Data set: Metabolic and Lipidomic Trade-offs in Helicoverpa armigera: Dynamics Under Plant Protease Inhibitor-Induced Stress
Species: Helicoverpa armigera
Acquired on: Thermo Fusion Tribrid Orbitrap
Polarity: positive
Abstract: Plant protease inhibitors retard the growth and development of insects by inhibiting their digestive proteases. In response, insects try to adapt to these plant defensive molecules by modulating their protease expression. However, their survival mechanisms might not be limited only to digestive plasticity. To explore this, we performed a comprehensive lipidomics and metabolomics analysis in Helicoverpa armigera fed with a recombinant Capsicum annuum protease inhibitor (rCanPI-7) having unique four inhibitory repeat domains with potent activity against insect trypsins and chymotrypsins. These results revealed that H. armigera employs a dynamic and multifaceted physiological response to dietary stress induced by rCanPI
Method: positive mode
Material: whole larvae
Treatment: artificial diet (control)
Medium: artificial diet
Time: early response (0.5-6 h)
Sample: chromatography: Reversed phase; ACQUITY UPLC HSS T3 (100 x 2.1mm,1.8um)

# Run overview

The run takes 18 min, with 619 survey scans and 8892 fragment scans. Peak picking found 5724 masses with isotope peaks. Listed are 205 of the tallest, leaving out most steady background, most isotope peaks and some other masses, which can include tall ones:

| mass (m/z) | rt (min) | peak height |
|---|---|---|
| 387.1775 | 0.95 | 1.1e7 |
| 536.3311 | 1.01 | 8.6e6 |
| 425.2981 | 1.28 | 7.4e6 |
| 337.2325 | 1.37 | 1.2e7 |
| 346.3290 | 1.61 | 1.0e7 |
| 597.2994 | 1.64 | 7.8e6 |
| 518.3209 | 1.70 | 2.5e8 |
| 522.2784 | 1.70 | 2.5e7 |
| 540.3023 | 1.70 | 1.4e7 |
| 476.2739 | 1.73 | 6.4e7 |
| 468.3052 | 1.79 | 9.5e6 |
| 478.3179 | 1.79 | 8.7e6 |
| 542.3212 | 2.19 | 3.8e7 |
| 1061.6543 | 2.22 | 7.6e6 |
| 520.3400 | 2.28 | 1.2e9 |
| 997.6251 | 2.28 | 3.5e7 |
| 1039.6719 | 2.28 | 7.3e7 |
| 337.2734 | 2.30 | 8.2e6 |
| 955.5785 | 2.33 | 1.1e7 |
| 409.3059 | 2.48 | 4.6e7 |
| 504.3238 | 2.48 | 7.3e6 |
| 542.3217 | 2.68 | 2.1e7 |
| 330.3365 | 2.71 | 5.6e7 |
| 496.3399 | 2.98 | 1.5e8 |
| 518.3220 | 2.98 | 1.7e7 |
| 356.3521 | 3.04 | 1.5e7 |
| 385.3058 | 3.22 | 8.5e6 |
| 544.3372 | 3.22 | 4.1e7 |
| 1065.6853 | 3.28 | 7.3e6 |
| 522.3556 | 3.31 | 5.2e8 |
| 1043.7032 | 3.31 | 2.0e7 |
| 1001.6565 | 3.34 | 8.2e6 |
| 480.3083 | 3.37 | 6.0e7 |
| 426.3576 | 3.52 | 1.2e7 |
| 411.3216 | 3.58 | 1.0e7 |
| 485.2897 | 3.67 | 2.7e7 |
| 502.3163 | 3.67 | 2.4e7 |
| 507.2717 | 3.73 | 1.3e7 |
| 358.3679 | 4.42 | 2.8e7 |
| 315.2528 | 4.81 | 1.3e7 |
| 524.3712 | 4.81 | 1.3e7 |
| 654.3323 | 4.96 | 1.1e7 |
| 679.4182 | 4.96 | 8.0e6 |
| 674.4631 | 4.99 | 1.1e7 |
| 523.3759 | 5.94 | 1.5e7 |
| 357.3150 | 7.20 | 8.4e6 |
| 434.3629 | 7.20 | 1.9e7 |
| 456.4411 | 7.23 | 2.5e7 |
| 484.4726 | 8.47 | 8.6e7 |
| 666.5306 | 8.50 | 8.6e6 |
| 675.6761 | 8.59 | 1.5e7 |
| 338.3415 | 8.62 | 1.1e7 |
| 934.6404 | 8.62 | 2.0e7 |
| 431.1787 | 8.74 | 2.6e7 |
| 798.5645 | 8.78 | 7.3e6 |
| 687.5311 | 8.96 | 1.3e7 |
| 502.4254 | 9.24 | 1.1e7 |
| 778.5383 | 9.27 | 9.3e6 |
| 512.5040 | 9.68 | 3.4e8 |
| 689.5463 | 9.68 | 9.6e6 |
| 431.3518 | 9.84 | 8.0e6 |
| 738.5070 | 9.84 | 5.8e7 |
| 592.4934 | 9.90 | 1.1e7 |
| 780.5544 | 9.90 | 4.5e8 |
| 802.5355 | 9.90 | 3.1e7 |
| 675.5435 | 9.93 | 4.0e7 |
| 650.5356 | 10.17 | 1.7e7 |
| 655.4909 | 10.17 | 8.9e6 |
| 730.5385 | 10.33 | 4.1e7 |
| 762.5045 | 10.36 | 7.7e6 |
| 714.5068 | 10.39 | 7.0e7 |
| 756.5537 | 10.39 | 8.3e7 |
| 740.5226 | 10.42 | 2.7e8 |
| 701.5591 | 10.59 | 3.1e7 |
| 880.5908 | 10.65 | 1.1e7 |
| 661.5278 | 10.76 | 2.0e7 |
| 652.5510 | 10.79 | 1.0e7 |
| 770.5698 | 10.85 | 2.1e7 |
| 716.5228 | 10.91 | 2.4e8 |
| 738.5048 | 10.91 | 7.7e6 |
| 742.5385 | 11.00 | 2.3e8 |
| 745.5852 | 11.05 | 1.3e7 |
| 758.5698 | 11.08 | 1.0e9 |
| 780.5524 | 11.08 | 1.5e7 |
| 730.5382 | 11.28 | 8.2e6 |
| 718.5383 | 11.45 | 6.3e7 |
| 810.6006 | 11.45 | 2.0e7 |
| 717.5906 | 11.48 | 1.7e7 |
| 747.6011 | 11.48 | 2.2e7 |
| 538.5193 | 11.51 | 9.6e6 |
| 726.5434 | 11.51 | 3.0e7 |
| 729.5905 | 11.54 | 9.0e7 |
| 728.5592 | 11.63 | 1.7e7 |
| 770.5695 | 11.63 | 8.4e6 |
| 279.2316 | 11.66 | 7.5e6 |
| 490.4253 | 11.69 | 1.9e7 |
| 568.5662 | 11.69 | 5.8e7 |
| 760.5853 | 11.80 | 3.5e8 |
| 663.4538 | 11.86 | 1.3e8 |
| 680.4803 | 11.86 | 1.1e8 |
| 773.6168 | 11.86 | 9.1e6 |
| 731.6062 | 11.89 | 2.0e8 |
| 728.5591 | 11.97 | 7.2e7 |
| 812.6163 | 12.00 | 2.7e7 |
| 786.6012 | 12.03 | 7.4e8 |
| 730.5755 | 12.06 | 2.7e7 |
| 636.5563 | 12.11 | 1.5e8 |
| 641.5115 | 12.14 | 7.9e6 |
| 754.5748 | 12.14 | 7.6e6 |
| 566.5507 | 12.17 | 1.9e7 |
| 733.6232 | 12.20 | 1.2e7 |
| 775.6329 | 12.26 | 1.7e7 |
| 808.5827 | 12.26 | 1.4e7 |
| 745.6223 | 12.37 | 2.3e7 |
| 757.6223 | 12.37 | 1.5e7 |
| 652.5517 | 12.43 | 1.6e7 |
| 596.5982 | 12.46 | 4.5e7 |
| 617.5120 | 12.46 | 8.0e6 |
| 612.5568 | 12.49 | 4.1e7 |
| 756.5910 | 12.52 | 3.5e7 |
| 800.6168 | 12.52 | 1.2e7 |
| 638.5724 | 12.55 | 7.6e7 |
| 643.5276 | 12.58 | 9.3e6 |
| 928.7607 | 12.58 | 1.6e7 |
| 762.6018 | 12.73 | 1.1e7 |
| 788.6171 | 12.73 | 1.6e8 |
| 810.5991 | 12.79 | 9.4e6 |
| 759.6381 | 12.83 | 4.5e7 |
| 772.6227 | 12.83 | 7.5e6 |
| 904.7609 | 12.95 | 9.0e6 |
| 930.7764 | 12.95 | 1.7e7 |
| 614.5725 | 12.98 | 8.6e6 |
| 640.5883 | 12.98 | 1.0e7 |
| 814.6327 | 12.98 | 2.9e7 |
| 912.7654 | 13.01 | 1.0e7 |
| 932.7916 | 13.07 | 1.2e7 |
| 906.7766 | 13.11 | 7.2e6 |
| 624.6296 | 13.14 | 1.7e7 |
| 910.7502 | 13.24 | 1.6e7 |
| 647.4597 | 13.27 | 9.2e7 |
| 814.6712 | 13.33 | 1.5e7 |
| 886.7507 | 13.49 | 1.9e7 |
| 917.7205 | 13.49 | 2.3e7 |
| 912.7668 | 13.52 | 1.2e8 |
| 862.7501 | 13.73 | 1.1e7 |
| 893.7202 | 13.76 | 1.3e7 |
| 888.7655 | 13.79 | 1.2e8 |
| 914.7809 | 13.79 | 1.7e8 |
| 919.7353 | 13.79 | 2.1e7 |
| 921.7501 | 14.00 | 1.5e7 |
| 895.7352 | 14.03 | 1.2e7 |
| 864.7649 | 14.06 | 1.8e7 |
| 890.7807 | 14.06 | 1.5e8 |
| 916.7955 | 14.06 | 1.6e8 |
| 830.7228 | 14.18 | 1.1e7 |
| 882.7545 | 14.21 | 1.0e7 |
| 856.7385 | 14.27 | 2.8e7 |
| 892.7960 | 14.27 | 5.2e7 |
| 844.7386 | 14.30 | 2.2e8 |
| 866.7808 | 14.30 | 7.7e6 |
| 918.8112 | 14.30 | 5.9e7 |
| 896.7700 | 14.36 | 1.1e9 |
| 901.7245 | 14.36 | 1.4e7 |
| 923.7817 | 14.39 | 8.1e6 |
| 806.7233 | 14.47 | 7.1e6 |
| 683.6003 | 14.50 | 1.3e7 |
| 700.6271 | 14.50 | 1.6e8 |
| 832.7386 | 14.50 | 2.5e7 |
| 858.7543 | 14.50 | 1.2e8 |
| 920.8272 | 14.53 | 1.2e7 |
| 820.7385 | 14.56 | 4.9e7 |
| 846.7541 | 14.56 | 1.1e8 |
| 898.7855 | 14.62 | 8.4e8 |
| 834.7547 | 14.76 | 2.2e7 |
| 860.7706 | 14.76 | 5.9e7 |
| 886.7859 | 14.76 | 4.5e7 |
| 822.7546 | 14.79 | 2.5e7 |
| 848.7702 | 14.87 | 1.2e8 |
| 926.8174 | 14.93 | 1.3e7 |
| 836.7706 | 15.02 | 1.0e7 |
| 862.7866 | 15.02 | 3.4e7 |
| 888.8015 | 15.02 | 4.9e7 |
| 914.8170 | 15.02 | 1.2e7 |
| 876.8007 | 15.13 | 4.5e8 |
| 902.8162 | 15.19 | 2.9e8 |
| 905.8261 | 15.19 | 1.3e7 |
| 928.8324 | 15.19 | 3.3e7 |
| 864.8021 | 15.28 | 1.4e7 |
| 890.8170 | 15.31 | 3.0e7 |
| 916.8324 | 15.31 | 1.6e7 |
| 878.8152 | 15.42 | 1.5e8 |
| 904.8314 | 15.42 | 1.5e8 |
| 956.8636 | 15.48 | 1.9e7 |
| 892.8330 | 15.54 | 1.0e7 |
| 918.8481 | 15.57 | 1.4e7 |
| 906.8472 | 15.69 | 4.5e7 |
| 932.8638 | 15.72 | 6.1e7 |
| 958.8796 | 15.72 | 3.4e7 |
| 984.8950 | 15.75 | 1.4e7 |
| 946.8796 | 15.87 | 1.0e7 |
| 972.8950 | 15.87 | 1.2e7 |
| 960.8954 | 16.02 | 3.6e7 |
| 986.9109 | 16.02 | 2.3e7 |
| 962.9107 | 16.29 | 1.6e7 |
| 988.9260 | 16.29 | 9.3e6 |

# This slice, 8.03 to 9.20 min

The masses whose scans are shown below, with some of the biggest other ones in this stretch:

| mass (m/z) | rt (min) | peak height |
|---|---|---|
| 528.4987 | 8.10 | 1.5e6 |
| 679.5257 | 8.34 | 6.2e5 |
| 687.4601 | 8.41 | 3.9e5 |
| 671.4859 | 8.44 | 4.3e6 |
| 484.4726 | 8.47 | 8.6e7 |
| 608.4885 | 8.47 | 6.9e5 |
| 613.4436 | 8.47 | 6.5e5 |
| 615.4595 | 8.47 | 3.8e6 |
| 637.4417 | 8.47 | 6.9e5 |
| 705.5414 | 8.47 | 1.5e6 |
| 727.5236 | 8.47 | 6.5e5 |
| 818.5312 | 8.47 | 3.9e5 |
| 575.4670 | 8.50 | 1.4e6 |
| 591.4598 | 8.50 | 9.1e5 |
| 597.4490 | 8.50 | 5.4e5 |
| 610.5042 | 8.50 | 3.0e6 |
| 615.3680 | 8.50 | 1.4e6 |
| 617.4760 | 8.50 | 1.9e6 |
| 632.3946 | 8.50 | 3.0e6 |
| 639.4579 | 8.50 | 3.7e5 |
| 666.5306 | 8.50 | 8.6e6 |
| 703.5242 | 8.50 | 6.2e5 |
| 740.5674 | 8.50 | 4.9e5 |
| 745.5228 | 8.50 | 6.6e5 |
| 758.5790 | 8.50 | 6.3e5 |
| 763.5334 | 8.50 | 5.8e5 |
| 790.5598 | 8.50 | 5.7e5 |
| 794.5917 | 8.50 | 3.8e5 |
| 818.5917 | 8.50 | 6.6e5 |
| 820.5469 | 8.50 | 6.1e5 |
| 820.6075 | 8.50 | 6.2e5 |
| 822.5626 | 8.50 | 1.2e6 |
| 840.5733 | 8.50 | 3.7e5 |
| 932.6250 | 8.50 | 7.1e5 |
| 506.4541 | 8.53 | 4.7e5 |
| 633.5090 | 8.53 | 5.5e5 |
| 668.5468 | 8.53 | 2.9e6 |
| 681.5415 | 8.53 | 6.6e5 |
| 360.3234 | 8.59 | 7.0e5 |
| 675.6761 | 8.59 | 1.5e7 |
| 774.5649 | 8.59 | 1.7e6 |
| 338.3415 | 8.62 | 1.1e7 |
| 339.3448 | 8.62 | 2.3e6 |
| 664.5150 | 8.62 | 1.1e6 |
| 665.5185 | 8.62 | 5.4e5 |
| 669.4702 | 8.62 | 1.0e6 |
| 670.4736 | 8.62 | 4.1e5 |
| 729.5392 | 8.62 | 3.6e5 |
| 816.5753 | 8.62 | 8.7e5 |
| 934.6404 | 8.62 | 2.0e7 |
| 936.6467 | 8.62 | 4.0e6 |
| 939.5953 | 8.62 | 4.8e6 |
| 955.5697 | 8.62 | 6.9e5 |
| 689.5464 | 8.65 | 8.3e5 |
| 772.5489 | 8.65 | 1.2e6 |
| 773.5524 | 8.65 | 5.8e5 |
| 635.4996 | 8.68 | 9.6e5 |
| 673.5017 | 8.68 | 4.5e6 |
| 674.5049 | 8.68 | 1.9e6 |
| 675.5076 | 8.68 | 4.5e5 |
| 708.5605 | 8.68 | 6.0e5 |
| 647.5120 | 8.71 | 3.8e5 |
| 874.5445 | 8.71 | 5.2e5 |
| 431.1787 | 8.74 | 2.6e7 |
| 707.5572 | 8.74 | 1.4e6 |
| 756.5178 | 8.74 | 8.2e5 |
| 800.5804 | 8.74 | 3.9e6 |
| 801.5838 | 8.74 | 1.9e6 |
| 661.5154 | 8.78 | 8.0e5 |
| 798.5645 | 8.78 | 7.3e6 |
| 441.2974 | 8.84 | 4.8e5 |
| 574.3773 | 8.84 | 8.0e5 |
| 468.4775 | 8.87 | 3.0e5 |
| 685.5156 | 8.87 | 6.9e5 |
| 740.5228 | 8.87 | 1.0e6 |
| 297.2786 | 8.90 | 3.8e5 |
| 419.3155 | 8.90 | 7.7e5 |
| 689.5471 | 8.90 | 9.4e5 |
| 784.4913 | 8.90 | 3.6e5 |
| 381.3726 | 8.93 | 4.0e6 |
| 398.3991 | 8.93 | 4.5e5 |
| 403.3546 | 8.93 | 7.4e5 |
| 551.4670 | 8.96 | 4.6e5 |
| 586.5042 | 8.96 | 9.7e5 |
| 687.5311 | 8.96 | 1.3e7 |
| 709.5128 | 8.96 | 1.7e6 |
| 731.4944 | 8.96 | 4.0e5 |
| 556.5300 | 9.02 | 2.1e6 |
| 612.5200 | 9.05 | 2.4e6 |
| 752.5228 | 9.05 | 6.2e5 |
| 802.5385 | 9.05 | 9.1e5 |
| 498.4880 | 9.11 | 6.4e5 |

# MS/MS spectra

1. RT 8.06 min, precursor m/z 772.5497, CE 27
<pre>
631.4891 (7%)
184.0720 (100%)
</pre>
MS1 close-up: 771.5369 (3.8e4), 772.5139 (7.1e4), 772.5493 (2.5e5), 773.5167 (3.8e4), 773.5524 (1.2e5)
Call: Likely the lipid PC 34:3;O (C42H78NO9P, [M+H]+). Estimated probability 0.83.
Annotated peaks:
631.4891 C39H67O6+
184.0720 C5H15NO4P+

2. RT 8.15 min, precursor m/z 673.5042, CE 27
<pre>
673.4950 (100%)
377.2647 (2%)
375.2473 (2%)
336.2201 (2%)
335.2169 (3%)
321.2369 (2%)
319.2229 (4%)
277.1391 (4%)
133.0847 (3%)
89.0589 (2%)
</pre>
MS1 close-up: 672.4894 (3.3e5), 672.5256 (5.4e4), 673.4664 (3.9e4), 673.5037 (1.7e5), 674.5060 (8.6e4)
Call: Fragments with one fitting formula: 133.0847 C6H13O3+, 89.0589 C4H9O2+. Possible markers: 133.0847 (polyethylene glycol unit), 89.0589 (polyethylene glycol unit).

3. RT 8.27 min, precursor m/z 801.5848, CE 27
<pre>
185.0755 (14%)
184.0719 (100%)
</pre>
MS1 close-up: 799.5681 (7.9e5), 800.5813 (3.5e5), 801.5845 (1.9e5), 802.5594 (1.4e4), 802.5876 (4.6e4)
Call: Likely the lipid PC 36:3;O (C44H82NO9P, [M+H]+). What was isolated is the M+1 isotope of that ion. Estimated probability 0.81.

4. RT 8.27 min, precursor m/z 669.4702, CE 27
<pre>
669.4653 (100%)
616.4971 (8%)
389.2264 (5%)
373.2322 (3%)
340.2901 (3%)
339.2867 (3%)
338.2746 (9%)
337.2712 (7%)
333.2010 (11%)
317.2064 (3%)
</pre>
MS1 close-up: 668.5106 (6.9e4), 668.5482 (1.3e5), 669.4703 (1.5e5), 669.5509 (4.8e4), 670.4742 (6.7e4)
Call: Ion C39H66NaO7+, likely [M+Na]+ of C39H66O7; structure open. Another ion of the same compound would help confirm this. Estimated probability 0.75.
Annotated peaks:
669.4653 precursor
389.2264 C21H34NaO5+
373.2322 C21H34NaO4+
339.2867 C21H39O3+
337.2712 C21H37O3+
333.2010 C18H30NaO4+
317.2064 C18H30NaO3+

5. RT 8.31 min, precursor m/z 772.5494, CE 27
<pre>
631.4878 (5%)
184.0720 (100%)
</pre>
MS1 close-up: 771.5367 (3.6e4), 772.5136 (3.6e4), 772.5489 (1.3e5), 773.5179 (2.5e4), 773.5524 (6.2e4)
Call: Likely the lipid PC 34:3;O (C42H78NO9P, [M+H]+). Estimated probability 0.85.
Annotated peaks:
631.4878 C39H67O6+
184.0720 C5H15NO4P+

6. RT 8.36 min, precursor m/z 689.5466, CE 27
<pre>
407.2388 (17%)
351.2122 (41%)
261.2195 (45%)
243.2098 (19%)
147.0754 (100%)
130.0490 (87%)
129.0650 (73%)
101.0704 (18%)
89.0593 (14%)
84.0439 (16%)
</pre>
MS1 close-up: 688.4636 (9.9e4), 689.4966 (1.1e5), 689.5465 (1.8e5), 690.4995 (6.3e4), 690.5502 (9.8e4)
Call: Ion C41H73N2O6+, likely [M+H]+ of C41H72N2O6; structure open. Estimated probability 0.84. The spectrum may be mixed.
Annotated peaks:
407.2388 C23H35O6+
261.2195 C18H29O+
243.2098 C18H27+
147.0754 C5H11N2O3+
130.0490 C5H8NO3+
129.0650 C5H9N2O2+
101.0704 C4H9N2O+
84.0439 C4H6NO+
Possible structures for C41H72N2O6 [M+H]+ (probability):
CCCCCCCCC=CCCCCCCCC(=O)OC(C)CCCC=CCC=CCCCCCCCC(=O)NC(CCC(N)=O)C(=O)O (in silico): 7%
CCCCCC=CCC=CC(CCCCCCC(=O)NC(CCC(N)=O)C(=O)O)OC(=O)CCCCCCCC=CCCCCCCCC (in silico): 5%
something else: 88%

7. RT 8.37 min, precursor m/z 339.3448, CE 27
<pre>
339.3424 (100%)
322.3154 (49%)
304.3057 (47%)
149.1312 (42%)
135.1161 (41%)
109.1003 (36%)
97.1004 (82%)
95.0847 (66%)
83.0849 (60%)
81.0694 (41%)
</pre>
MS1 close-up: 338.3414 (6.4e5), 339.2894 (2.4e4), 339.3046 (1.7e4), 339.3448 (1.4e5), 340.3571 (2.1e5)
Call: A weak lead: FA 22:1 amide, C22H43NO, [M+H]+. What was isolated is the M+1 isotope of that ion. Estimated probability 0.91.

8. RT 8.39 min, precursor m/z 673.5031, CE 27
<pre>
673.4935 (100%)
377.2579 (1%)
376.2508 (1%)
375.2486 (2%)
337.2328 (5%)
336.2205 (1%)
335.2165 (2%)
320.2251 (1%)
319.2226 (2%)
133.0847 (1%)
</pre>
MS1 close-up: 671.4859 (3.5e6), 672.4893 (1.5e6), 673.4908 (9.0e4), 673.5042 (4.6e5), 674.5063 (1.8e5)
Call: Tentative composition C39H70NaO7+.
Annotated peaks:
673.4935 precursor
375.2486 C21H36NaO4+
337.2328 C18H34NaO4+
335.2165 C18H32NaO4+
319.2226 C18H32NaO3+

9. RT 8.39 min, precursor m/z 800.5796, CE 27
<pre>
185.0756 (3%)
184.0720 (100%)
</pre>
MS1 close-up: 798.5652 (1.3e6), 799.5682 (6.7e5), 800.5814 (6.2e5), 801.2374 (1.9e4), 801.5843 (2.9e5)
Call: Tentative composition C44H83NO9P+. Estimated probability 0.88. Class: Glycerophospholipids.
Annotated peaks:
184.0720 C5H15NO4P+

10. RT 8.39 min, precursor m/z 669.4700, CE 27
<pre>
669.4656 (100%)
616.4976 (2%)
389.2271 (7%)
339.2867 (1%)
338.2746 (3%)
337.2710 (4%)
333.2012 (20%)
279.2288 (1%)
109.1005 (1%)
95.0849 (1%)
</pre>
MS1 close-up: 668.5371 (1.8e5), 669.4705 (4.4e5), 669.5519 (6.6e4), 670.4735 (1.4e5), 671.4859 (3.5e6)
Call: Tentative composition C39H66NaO7+.
Annotated peaks:
669.4656 precursor
389.2271 C21H34NaO5+
339.2867 C21H39O3+
337.2710 C21H37O3+
333.2012 C18H30NaO4+
279.2288 C16H32NaO2+
109.1005 C8H13+
95.0849 C7H11+

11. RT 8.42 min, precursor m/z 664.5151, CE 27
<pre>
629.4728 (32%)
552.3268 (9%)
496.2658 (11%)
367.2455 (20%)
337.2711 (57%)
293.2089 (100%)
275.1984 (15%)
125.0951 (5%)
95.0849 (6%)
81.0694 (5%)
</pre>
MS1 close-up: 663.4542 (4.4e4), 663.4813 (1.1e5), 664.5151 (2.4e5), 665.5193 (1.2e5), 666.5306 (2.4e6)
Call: Appears at about the same time as scan 4, and together they fit one molecule, C39H66O7, as [M+Na]+ there and [M+NH4]+ here. So this ion is probably C39H70NO7+.
Annotated peaks:
629.4728 C39H65O6+ (loss of H2O + NH3)
367.2455 C21H35O5+
337.2711 C21H37O3+
293.2089 C18H29O3+
275.1984 C18H27O2+
125.0951 C8H13O+
95.0849 C7H11+
81.0694 C6H9+

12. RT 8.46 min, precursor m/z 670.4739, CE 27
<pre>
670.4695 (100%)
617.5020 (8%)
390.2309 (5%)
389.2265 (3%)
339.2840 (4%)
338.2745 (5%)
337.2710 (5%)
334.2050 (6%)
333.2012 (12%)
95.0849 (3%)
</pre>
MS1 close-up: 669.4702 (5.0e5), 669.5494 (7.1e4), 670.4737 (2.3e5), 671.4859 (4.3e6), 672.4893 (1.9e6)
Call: Fragments with one fitting formula: 95.0849 C7H11+.

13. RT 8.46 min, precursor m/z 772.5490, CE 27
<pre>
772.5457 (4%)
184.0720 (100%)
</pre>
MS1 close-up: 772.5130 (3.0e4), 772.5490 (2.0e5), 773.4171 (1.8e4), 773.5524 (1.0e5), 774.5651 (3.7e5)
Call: Likely the lipid PC 34:3;O (C42H78NO9P, [M+H]+). Estimated probability 0.86.
Annotated peaks:
772.5457 precursor
184.0720 C5H15NO4P+

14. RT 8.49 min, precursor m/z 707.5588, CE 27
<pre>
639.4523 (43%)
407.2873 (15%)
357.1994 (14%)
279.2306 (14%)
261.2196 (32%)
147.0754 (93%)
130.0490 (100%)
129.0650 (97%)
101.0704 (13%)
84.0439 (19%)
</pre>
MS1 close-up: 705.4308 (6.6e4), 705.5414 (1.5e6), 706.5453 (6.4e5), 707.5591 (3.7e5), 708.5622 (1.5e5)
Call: Tentative composition C41H75N2O7+. Estimated probability 0.59.
Annotated peaks:
407.2873 C23H39N2O4+
357.1994 C17H29N2O6+
279.2306 C18H31O2+
261.2196 C18H29O+
147.0754 C5H11N2O3+
130.0490 C5H8NO3+
129.0650 C5H9N2O2+
101.0704 C4H9N2O+
84.0439 C4H6NO+

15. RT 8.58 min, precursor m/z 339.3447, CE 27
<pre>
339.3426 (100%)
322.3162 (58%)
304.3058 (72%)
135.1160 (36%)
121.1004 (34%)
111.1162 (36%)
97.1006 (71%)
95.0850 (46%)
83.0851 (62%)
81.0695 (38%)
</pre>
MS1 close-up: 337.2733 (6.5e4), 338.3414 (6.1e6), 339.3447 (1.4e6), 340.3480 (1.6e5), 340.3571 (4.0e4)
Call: The ion is C22H44NO+. Estimated probability 0.98. Class: Fatty Acyls. What was isolated is the M+1 isotope of that ion.

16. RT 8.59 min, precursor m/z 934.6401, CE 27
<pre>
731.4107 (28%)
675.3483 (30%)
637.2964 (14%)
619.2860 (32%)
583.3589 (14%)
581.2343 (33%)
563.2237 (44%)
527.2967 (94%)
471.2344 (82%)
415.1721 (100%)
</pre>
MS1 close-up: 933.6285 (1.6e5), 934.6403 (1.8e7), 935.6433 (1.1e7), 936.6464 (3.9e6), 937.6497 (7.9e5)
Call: Tentatively CC(C)(C)c1cc(CCC(=O)OCC(CO)(COC(=O)CCc2cc(C(C)(C)C)c(O)c(C(C)(C)C)c2)COC(=O)CCc2cc(C(C)(C)C)c(O)c(C(C)(C)C)c2)cc(C(C)(C)C)c1O (C56H84O10, [M+NH4]+). Estimated probability 0.70.
Annotated peaks:
637.2964 C36H45O10+
583.3589 C35H51O7+
581.2343 C32H37O10+
527.2967 C31H43O7+
471.2344 C27H35O7+
415.1721 C23H27O7+
Possible structures for C56H84O10 [M+NH4]+ (probability):
CC(C)(C)c1cc(CCC(=O)OCC(CO)(COC(=O)CCc2cc(C(C)(C)C)c(O)c(C(C)(C)C)c2)COC(=O)CCc2cc(C(C)(C)C)c(O)c(C(C)(C)C)c2)cc(C(C)(C)C)c1O: 70%
something else: 30%

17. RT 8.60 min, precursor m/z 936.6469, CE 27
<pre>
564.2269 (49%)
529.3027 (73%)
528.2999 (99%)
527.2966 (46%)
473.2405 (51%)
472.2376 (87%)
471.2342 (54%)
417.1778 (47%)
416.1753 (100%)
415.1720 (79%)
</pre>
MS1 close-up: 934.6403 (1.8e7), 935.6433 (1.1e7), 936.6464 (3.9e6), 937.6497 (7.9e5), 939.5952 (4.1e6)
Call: Tentative composition C56H88NO10+. What was isolated is the M+2 isotope of that ion.

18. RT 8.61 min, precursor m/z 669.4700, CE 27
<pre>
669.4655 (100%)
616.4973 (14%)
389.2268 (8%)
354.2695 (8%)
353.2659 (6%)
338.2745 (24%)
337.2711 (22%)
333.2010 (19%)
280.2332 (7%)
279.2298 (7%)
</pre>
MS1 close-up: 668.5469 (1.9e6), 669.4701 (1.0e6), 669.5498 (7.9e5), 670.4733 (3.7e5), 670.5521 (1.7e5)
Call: Tentative composition C39H66NaO7+. The call may need more than this one scan. Estimated probability 0.56.
Annotated peaks:
669.4655 precursor
389.2268 C21H34NaO5+
353.2659 C21H37O4+
337.2711 C21H37O3+
333.2010 C18H30NaO4+
279.2298 C18H31O2+

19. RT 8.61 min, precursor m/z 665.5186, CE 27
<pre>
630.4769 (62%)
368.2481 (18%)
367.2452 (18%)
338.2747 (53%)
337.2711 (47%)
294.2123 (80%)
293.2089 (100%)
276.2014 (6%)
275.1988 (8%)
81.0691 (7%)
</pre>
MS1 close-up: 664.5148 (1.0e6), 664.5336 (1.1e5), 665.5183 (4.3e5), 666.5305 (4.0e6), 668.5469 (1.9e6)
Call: Neutral losses: H2O + NH3 to 630.4769. Fragments with one fitting formula: 81.0691 C6H9+.

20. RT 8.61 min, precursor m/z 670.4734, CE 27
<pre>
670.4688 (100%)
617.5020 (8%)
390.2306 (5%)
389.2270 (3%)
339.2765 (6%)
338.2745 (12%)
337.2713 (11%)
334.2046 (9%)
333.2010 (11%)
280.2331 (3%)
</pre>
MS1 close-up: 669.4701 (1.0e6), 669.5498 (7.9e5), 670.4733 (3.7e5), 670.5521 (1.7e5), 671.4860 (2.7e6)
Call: Unknown.

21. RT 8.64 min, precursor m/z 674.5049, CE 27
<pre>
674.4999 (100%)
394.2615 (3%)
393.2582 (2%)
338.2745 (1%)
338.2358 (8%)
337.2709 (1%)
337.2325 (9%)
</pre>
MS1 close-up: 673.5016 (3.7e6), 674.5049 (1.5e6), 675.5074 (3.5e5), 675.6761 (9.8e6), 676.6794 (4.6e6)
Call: Tentative composition C39H70NaO7+.

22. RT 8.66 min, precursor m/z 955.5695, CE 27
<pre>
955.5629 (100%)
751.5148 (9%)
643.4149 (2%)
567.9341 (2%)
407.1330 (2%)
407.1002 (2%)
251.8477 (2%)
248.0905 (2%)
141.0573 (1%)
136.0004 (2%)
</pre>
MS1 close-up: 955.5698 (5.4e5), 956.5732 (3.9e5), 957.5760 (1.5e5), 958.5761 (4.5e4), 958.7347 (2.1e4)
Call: Comes out with scan 16, and the two masses fit one molecule, C56H84O10, as [M+NH4]+ there and [M+K]+ here. So this ion is probably C56H84KO10+.

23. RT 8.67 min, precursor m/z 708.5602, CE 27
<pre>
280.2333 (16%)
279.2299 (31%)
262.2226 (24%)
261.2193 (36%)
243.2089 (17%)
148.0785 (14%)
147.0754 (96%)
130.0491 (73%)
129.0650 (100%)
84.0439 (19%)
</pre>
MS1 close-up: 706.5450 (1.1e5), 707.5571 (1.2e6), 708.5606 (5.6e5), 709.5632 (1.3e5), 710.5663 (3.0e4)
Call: Fragments with one fitting formula: 147.0754 C5H11N2O3+, 130.0491 C5H8NO3+, 129.0650 C5H9N2O2+, 84.0439 C4H6NO+. Possible markers: 84.0439 (glutamate or glutamine fragment).

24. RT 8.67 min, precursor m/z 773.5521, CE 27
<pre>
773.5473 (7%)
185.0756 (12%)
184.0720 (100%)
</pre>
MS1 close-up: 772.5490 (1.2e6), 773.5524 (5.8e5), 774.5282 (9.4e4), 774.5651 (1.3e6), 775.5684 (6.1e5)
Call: Likely the lipid PC 34:3;O (C42H78NO9P, [M+H]+). What was isolated is the M+1 isotope of that ion. Estimated probability 0.74.

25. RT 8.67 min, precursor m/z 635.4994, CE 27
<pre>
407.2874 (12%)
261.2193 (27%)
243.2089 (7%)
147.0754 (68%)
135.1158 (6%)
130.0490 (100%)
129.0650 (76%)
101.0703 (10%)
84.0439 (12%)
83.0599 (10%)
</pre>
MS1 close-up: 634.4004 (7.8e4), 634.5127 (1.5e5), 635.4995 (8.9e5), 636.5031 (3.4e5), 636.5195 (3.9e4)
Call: Ion C37H67N2O6+, likely [M+H]+ of C37H66N2O6; structure open. Estimated probability 0.92.
Annotated peaks:
407.2874 C23H39N2O4+
261.2193 C18H29O+
243.2089 C18H27+
147.0754 C5H11N2O3+
135.1158 C10H15+
130.0490 C5H8NO3+
129.0650 C5H9N2O2+
101.0703 C4H9N2O+
84.0439 C4H6NO+
83.0599 C4H7N2+
Possible structures for C37H66N2O6 [M+H]+ (probability):
CCCCCC=CCC=CC(CCCCCCC(=O)NC(CCC(N)=O)C(=O)O)OC(=O)CCCCCCCCCCCCC (in silico): 17%
CCC=CCC=CC(CCCCCCCCCC(=O)NC(CCC(N)=O)C(=O)O)OC(=O)CCCCCCCCCCCCC (in silico): 5%
something else: 78%

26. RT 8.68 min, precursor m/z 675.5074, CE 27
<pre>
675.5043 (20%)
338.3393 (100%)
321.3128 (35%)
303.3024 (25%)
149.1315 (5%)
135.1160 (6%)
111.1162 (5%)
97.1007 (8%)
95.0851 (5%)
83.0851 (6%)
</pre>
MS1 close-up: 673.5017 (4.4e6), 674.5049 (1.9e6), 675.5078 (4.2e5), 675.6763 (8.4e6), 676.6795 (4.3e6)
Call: Tentative composition C39H70NaO7+. What was isolated is the M+2 isotope of that ion. The spectrum may be mixed.

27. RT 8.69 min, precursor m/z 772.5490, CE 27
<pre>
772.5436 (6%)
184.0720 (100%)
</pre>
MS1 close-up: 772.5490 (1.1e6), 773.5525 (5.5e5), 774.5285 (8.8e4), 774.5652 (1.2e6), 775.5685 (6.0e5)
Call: Likely the lipid PC 34:3;O (C42H78NO9P, [M+H]+). Estimated probability 0.87.
Annotated peaks:
772.5436 precursor
184.0720 C5H15NO4P+

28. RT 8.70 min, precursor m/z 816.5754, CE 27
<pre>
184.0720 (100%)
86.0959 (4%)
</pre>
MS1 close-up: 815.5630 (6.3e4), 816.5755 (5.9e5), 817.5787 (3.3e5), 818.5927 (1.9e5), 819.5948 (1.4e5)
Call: Likely the lipid PC 36:3;O2 (C44H82NO10P, [M+H]+). Estimated probability 0.88.
Annotated peaks:
184.0720 C5H15NO4P+
86.0959 C5H12N+

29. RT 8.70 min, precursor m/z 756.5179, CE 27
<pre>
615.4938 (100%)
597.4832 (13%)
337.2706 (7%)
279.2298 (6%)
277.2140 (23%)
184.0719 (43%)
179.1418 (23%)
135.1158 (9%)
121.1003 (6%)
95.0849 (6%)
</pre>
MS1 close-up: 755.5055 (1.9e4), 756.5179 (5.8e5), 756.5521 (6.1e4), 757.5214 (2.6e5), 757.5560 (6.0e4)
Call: The ion is C41H75NO9P+. Estimated probability 0.98. Class: Glycerophospholipids.
Annotated peaks:
615.4938 C39H67O5+
337.2706 C21H37O3+
279.2298 C18H31O2+
277.2140 C18H29O2+
184.0719 C5H15NO4P+
179.1418 C12H19O+
135.1158 C10H15+
121.1003 C9H13+
95.0849 C7H11+

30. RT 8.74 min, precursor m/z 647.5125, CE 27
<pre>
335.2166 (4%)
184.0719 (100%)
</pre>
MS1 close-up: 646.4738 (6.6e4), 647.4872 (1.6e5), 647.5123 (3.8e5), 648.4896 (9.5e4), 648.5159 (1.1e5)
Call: [M+H]+ of SM 30:1;O2, C35H71N2O6P (rule-based lipid annotation).
Annotated peaks:
184.0719 C5H15NO4P+

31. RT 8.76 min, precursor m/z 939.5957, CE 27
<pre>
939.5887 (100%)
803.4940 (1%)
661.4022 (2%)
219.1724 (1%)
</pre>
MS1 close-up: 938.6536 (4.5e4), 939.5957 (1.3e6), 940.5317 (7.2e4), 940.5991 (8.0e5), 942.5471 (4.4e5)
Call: Comes out with scan 16, and together they fit one molecule, C56H84O10, as [M+NH4]+ there and [M+Na]+ here. Tentatively CC(C)(C)c1cc(CCC(=O)OCC(CO)(COC(=O)CCc2cc(C(C)(C)C)c(O)c(C(C)(C)C)c2)COC(=O)CCc2cc(C(C)(C)C)c(O)c(C(C)(C)C)c2)cc(C(C)(C)C)c1O (C56H84O10, [M+Na]+). Estimated probability 0.68.
Annotated peaks:
939.5887 precursor
661.4022 C39H58NaO7+
219.1724 C15H23O+
Possible structures for C56H84O10 [M+Na]+ (probability):
CC(C)(C)c1cc(CCC(=O)OCC(CO)(COC(=O)CCc2cc(C(C)(C)C)c(O)c(C(C)(C)C)c2)COC(=O)CCc2cc(C(C)(C)C)c(O)c(C(C)(C)C)c2)cc(C(C)(C)C)c1O: 68%
something else: 32%

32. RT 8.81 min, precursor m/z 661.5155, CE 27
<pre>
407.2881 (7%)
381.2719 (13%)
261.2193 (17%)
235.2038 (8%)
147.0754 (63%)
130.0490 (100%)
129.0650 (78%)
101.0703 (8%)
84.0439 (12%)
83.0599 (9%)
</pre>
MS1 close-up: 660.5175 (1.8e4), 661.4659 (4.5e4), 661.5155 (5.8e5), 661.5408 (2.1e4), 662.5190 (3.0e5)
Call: Ion C39H69N2O6+, likely [M+H]+ of C39H68N2O6; structure open. Estimated probability 0.90.
Annotated peaks:
407.2881 C23H39N2O4+
381.2719 C21H37N2O4+
261.2193 C18H29O+
235.2038 C16H27O+
147.0754 C5H11N2O3+
130.0490 C5H8NO3+
129.0650 C5H9N2O2+
101.0703 C4H9N2O+
84.0439 C4H6NO+
83.0599 C4H7N2+
Possible structures for C39H68N2O6 [M+H]+ (probability):
CCCCCC=CCC=CCCCCCCCC(=O)OC(C=CCCCCCC)CCCCCCC(=O)NC(CCC(N)=O)C(=O)O (in silico): 9%
CCCCCC=CCC=CC(CCCCCCC(=O)NC(CCC(N)=O)C(=O)O)OC(=O)CCCCCCCC=CCCCCCC (in silico): 6%
something else: 85%

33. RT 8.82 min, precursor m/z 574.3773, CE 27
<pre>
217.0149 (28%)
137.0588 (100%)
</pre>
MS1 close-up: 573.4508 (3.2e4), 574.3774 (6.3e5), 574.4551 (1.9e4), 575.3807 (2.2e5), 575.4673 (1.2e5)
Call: Ion C30H56NO7S+, likely [M+NH4]+ of C30H52O7S; structure open. Estimated probability 0.97.
Annotated peaks:
217.0149 C8H9O5S+
137.0588 C8H9O2+
Possible structures for C30H52O7S [M+NH4]+ (probability):
CCCCCCCCCCCCCCCCCCCCCC(=O)OCCc1ccc(O)c(OS(=O)(=O)O)c1 (in silico): 12%
CCCCCCCCCCCCCCCCCCCCCC(=O)OCCc1ccc(OS(=O)(=O)O)c(O)c1 (in silico): 6%
something else: 82%

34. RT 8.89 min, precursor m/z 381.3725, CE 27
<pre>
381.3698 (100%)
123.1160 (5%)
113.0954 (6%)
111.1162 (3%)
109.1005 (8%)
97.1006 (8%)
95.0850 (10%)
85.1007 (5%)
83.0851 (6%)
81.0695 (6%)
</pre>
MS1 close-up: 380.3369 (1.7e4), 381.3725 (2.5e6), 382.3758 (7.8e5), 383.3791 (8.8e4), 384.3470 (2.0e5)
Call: The ion is C25H49O2+. Estimated probability 0.93.
Annotated peaks:
381.3698 precursor
123.1160 C9H15+
113.0954 C7H13O+
111.1162 C8H15+
109.1005 C8H13+
97.1006 C7H13+
95.0850 C7H11+
85.1007 C6H13+
83.0851 C6H11+
81.0695 C6H9+

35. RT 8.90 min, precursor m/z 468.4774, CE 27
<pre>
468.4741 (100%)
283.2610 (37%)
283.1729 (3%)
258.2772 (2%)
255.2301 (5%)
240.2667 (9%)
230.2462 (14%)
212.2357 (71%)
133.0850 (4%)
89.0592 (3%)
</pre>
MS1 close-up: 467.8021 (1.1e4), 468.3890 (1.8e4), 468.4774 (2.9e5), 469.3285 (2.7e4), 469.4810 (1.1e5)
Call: Tentative composition C30H62NO2+. Estimated probability 0.81.
Annotated peaks:
468.4741 precursor
283.2610 C18H35O2+
255.2301 C16H31O2+
240.2667 C16H34N+
230.2462 C14H32NO+
212.2357 C14H30N+

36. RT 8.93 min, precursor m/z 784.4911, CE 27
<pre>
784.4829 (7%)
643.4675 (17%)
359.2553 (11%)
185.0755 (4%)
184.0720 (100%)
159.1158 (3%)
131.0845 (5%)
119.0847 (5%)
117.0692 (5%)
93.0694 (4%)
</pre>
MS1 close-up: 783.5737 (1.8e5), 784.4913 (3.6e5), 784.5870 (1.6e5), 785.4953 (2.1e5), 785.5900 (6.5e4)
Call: The ion is C45H71NO8P+. Estimated probability 0.99. Class: Glycerophospholipids.
Annotated peaks:
784.4829 precursor
643.4675 C43H63O4+
359.2553 C23H35O3+
184.0720 C5H15NO4P+
131.0845 C10H11+
119.0847 C9H11+
117.0692 C9H9+

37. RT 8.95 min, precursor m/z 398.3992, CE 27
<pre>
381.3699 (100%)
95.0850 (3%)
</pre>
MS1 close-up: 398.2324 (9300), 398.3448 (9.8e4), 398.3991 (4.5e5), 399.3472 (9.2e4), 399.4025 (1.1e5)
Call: Elutes with scan 34, and together they fit one molecule, C25H48O2, as [M+H]+ there and [M+NH4]+ here. That would make the ion C25H52NO2+.
Annotated peaks:
381.3699 C25H49O2+ (loss of NH3)
Possible structures for C25H48O2 [M+NH4]+ (probability):
CCC(=O)CCCCCCCCCCCCCCCCCCCCC(C)=O (in silico): 7%
4,6-Pentacosanedione, CCCCCCCCCCCCCCCCCCCC(=O)CC(=O)CCC: 6%
6,8-Pentacosanedione, CCCCCCCCCCCCCCCCCC(=O)CC(=O)CCCCC: 5%
something else: 82%

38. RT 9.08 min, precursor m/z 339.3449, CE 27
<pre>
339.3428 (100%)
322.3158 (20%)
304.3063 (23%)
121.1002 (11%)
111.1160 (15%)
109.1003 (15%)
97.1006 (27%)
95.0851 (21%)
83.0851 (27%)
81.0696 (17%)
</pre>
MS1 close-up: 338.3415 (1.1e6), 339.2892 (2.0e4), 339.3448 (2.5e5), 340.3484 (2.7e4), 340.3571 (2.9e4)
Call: A weak lead: FA 22:1 amide, C22H43NO, [M+H]+. What was isolated is the M+1 isotope of that ion. Estimated probability 0.91.

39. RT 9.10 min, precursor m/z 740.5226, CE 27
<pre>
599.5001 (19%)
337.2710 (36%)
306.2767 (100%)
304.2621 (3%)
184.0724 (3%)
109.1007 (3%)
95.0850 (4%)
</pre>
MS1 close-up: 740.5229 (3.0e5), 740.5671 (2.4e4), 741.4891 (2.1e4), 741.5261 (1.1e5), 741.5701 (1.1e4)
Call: [M+H]+ of C41H74NO8P; a weak lead is LNAPE 18:2/N-18:2, CCCCCC=CCC=CCCCCCCCC(=O)NCCOP(=O)(O)OCC(O)COC(=O)CCCCCCCC=CCC=CCCCCC or something close to it. Estimated probability 0.62. Class: Glycerophospholipids.
Annotated peaks:
599.5001 C39H67O4+
337.2710 C21H37O3+
306.2767 C20H36NO+

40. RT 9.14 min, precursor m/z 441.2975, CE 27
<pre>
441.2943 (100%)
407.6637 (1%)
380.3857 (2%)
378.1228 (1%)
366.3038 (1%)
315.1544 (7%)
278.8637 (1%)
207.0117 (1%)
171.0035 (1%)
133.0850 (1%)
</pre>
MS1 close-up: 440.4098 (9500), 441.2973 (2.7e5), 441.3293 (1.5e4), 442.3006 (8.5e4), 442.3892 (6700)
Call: Ion C26H42NaO4+, likely [M+Na]+ of C26H42O4; structure open. Estimated probability 0.70.
Annotated peaks:
441.2943 precursor
315.1544 C17H24NaO4+
Possible structures for C26H42O4 [M+Na]+ (probability):
Diisononyl phthalate, CC(C)CCCCCCOC(=O)c1ccccc1C(=O)OCCCCCCC(C)C: 33%
Bis(3,5,5-trimethylhexyl) phthalate, CC(CCOC(=O)c1ccccc1C(=O)OCCC(C)CC(C)(C)C)CC(C)(C)C: 5%
bis(2-ethylheptyl) benzene-1,2-dicarboxylate, CCCCCC(CC)COC(=O)c1ccccc1C(=O)OCC(CC)CCCCC: 5%
something else: 57%

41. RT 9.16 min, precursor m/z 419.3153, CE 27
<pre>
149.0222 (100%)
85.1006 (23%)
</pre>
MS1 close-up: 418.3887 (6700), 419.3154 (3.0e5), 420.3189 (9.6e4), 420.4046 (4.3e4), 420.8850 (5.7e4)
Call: Elutes with scan 40, and together they fit one molecule, C26H42O4, as [M+Na]+ there and [M+H]+ here. [M+H]+ of C26H42O4; a weak lead is Diisononyl phthalate, CC(C)CCCCCCOC(=O)c1ccccc1C(=O)OCCCCCCC(C)C or something close to it. Estimated probability 0.52. Class: Benzene and substituted derivatives.
Annotated peaks:
149.0222 C8H5O3+
85.1006 C6H13+

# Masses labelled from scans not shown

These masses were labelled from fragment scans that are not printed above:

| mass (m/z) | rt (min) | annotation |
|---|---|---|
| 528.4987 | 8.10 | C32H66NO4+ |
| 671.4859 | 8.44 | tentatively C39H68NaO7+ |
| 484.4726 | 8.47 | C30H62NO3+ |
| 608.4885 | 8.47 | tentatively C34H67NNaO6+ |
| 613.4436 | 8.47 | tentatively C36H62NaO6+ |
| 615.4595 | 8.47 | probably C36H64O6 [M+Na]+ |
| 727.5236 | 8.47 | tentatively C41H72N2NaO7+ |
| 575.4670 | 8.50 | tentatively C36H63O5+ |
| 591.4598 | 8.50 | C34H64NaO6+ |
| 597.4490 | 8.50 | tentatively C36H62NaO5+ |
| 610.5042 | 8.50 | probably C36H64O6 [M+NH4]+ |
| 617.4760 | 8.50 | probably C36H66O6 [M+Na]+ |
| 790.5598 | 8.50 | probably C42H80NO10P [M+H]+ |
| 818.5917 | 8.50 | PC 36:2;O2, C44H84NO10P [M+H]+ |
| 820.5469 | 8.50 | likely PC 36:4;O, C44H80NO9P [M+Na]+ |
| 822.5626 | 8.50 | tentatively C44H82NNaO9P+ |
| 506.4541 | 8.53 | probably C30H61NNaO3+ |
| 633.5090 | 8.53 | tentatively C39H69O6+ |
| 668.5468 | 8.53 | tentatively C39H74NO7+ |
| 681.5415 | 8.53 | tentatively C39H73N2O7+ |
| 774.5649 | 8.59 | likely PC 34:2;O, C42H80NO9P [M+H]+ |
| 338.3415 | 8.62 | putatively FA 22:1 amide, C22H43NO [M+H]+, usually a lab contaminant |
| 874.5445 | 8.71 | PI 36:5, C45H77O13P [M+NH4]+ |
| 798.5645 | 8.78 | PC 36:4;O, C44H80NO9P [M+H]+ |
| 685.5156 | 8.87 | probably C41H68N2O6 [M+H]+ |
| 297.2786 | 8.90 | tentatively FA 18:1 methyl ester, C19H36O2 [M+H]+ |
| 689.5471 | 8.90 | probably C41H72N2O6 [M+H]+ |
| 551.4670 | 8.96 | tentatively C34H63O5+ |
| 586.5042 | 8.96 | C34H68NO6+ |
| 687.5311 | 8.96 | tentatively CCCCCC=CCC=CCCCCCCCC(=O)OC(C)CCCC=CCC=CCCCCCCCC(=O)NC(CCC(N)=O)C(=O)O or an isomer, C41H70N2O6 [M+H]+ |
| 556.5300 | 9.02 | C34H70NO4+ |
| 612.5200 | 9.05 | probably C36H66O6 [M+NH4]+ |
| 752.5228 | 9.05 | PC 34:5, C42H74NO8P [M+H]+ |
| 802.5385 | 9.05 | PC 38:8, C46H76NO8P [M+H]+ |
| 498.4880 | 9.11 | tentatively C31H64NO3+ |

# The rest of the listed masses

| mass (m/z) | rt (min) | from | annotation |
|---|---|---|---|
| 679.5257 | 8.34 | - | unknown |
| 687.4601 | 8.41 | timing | probably [M+K]+ of the molecule that gives 671.4859 (tentatively C39H68O7) |
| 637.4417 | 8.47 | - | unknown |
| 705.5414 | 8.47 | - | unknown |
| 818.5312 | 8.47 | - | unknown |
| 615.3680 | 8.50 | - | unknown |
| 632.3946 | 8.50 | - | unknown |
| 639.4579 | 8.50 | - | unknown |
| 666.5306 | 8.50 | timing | probably [M+NH4]+ of the molecule that gives 671.4859 (tentatively C39H68O7) |
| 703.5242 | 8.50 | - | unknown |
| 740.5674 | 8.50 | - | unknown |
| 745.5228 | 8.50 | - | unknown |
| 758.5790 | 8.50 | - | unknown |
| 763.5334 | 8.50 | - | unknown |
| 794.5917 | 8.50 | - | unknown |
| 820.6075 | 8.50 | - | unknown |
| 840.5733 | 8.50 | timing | probably [M+Na]+ of the molecule that gives 818.5917 (PC 36:2;O2) |
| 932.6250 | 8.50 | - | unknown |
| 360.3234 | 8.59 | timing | probably [M+Na]+ of the molecule that gives 338.3415 (putatively FA 22:1 amide), usually a lab contaminant |
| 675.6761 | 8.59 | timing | probably [2M+H]+ of the molecule that gives 338.3415 (putatively FA 22:1 amide), usually a lab contaminant |
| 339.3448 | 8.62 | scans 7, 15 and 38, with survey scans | probably an isotope peak of 338.3415 |
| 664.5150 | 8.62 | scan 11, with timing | probably [M+NH4]+ of the molecule that gives 669.4702 (C39H66O7) |
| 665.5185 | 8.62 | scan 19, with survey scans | probably an isotope peak of 664.5150 |
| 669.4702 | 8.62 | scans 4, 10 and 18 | probably C39H66O7 [M+Na]+ |
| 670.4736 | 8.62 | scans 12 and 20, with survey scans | probably an isotope peak of 669.4702 |
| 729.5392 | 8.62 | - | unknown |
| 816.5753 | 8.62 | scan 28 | likely PC 36:3;O2, C44H82NO10P [M+H]+ |
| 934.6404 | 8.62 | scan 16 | tentatively CC(C)(C)c1cc(CCC(=O)OCC(CO)(COC(=O)CCc2cc(C(C)(C)C)c(O)c(C(C)(C)C)c2)COC(=O)CCc2cc(C(C)(C)C)c(O)c(C(C)(C)C)c2)cc(C(C)(C)C)c1O, C56H84O10 [M+NH4]+, usually a lab contaminant |
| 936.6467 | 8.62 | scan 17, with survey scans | probably an isotope peak of 934.6404 |
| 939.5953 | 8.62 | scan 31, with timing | probably [M+Na]+ of the molecule that gives 934.6404 (C56H84O10), usually a lab contaminant |
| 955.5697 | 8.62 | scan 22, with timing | probably [M+K]+ of the molecule that gives 934.6404 (C56H84O10), usually a lab contaminant |
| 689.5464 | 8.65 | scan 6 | probably C41H72N2O6 [M+H]+ (the spectrum may be mixed) |
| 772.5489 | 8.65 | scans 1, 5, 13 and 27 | likely PC 34:3;O, C42H78NO9P [M+H]+ |
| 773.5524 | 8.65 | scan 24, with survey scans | probably an isotope peak of 772.5489 |
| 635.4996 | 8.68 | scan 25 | probably C37H66N2O6 [M+H]+ |
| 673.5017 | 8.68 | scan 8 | tentatively C39H70NaO7+ |
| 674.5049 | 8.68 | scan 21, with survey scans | probably an isotope peak of 673.5017 |
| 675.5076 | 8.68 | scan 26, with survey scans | probably an isotope peak of 673.5017 |
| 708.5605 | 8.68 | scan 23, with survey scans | probably an isotope peak of 707.5572 |
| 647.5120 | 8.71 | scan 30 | SM 30:1;O2, C35H71N2O6P [M+H]+ |
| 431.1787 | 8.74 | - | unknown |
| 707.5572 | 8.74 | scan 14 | tentatively C41H75N2O7+ |
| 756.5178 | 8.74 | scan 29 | C41H75NO9P+ |
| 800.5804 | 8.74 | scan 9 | tentatively C44H83NO9P+ |
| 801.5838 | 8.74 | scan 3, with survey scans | probably an isotope peak of 800.5804 |
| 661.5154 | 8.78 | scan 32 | probably C39H68N2O6 [M+H]+ |
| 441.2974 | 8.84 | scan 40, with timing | probably [M+Na]+ of the molecule that gives 419.3155 (tentatively Diisononyl phthalate or an isomer), usually a lab contaminant |
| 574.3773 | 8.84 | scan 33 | probably C30H52O7S [M+NH4]+ |
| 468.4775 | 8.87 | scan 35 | tentatively C30H62NO2+ |
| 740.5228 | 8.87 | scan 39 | tentatively LNAPE 18:2/N-18:2 or an isomer, C41H74NO8P [M+H]+ |
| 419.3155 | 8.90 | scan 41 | tentatively Diisononyl phthalate or an isomer, C26H42O4 [M+H]+, usually a lab contaminant |
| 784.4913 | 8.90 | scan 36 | C45H71NO8P+ |
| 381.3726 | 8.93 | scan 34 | C25H49O2+, which with 403.3546 and 398.3991 fits [M+H]+ of C25H48O2 |
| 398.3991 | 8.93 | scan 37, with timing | probably [M+NH4]+ of the molecule that gives 381.3726 (C25H48O2) |
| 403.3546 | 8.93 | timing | probably [M+Na]+ of the molecule that gives 381.3726 (C25H48O2) |
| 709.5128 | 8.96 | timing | probably [M+Na]+ of the molecule that gives 687.5311 (C41H70N2O6) |
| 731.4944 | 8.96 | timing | probably [M+2Na-H]+ of the molecule that gives 687.5311 (C41H70N2O6) |

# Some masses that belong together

- At 8.44 min, 3 masses probably come from one molecule, C39H68O7: 671.4859 [M+Na]+, 666.5306 [M+NH4]+ and 687.4601 [M+K]+.
- At 8.50 min, 2 masses probably come from one molecule, PC 36:2;O2 (C44H84NO10P): 818.5917 [M+H]+ and 840.5733 [M+Na]+.
- At 8.62 min, 3 masses probably come from one molecule, putatively FA 22:1 amide (C22H43NO), usually a lab contaminant: 338.3415 [M+H]+, 360.3234 [M+Na]+ and 675.6761 [2M+H]+.
- At 8.62 min, 3 masses probably come from one molecule, tentatively CC(C)(C)c1cc(CCC(=O)OCC(CO)(COC(=O)CCc2cc(C(C)(C)C)c(O)c(C(C)(C)C)c2)COC(=O)CCc2cc(C(C)(C)C)c(O)c(C(C)(C)C)c2)cc(C(C)(C)C)c1O (C56H84O10), usually a lab contaminant: 934.6404 [M+NH4]+, 939.5953 [M+Na]+ and 955.5697 [M+K]+.
- At 8.62 min, 2 masses probably come from one molecule, C39H66O7: 669.4702 [M+Na]+ and 664.5150 [M+NH4]+.
- At 8.90 min, 2 masses probably come from one molecule, tentatively Diisononyl phthalate or an isomer (C26H42O4), usually a lab contaminant: 419.3155 [M+H]+ and 441.2974 [M+Na]+.
- At 8.93 min, 3 masses probably come from one molecule, C25H48O2: 381.3726 [M+H]+, 403.3546 [M+Na]+ and 398.3991 [M+NH4]+.
- At 8.96 min, 3 masses probably come from one molecule, tentatively CCCCCC=CCC=CCCCCCCCC(=O)OC(C)CCCC=CCC=CCCCCCCCC(=O)NC(CCC(N)=O)C(=O)O or an isomer (C41H70N2O6): 687.5311 [M+H]+, 709.5128 [M+Na]+ and 731.4944 [M+2Na-H]+.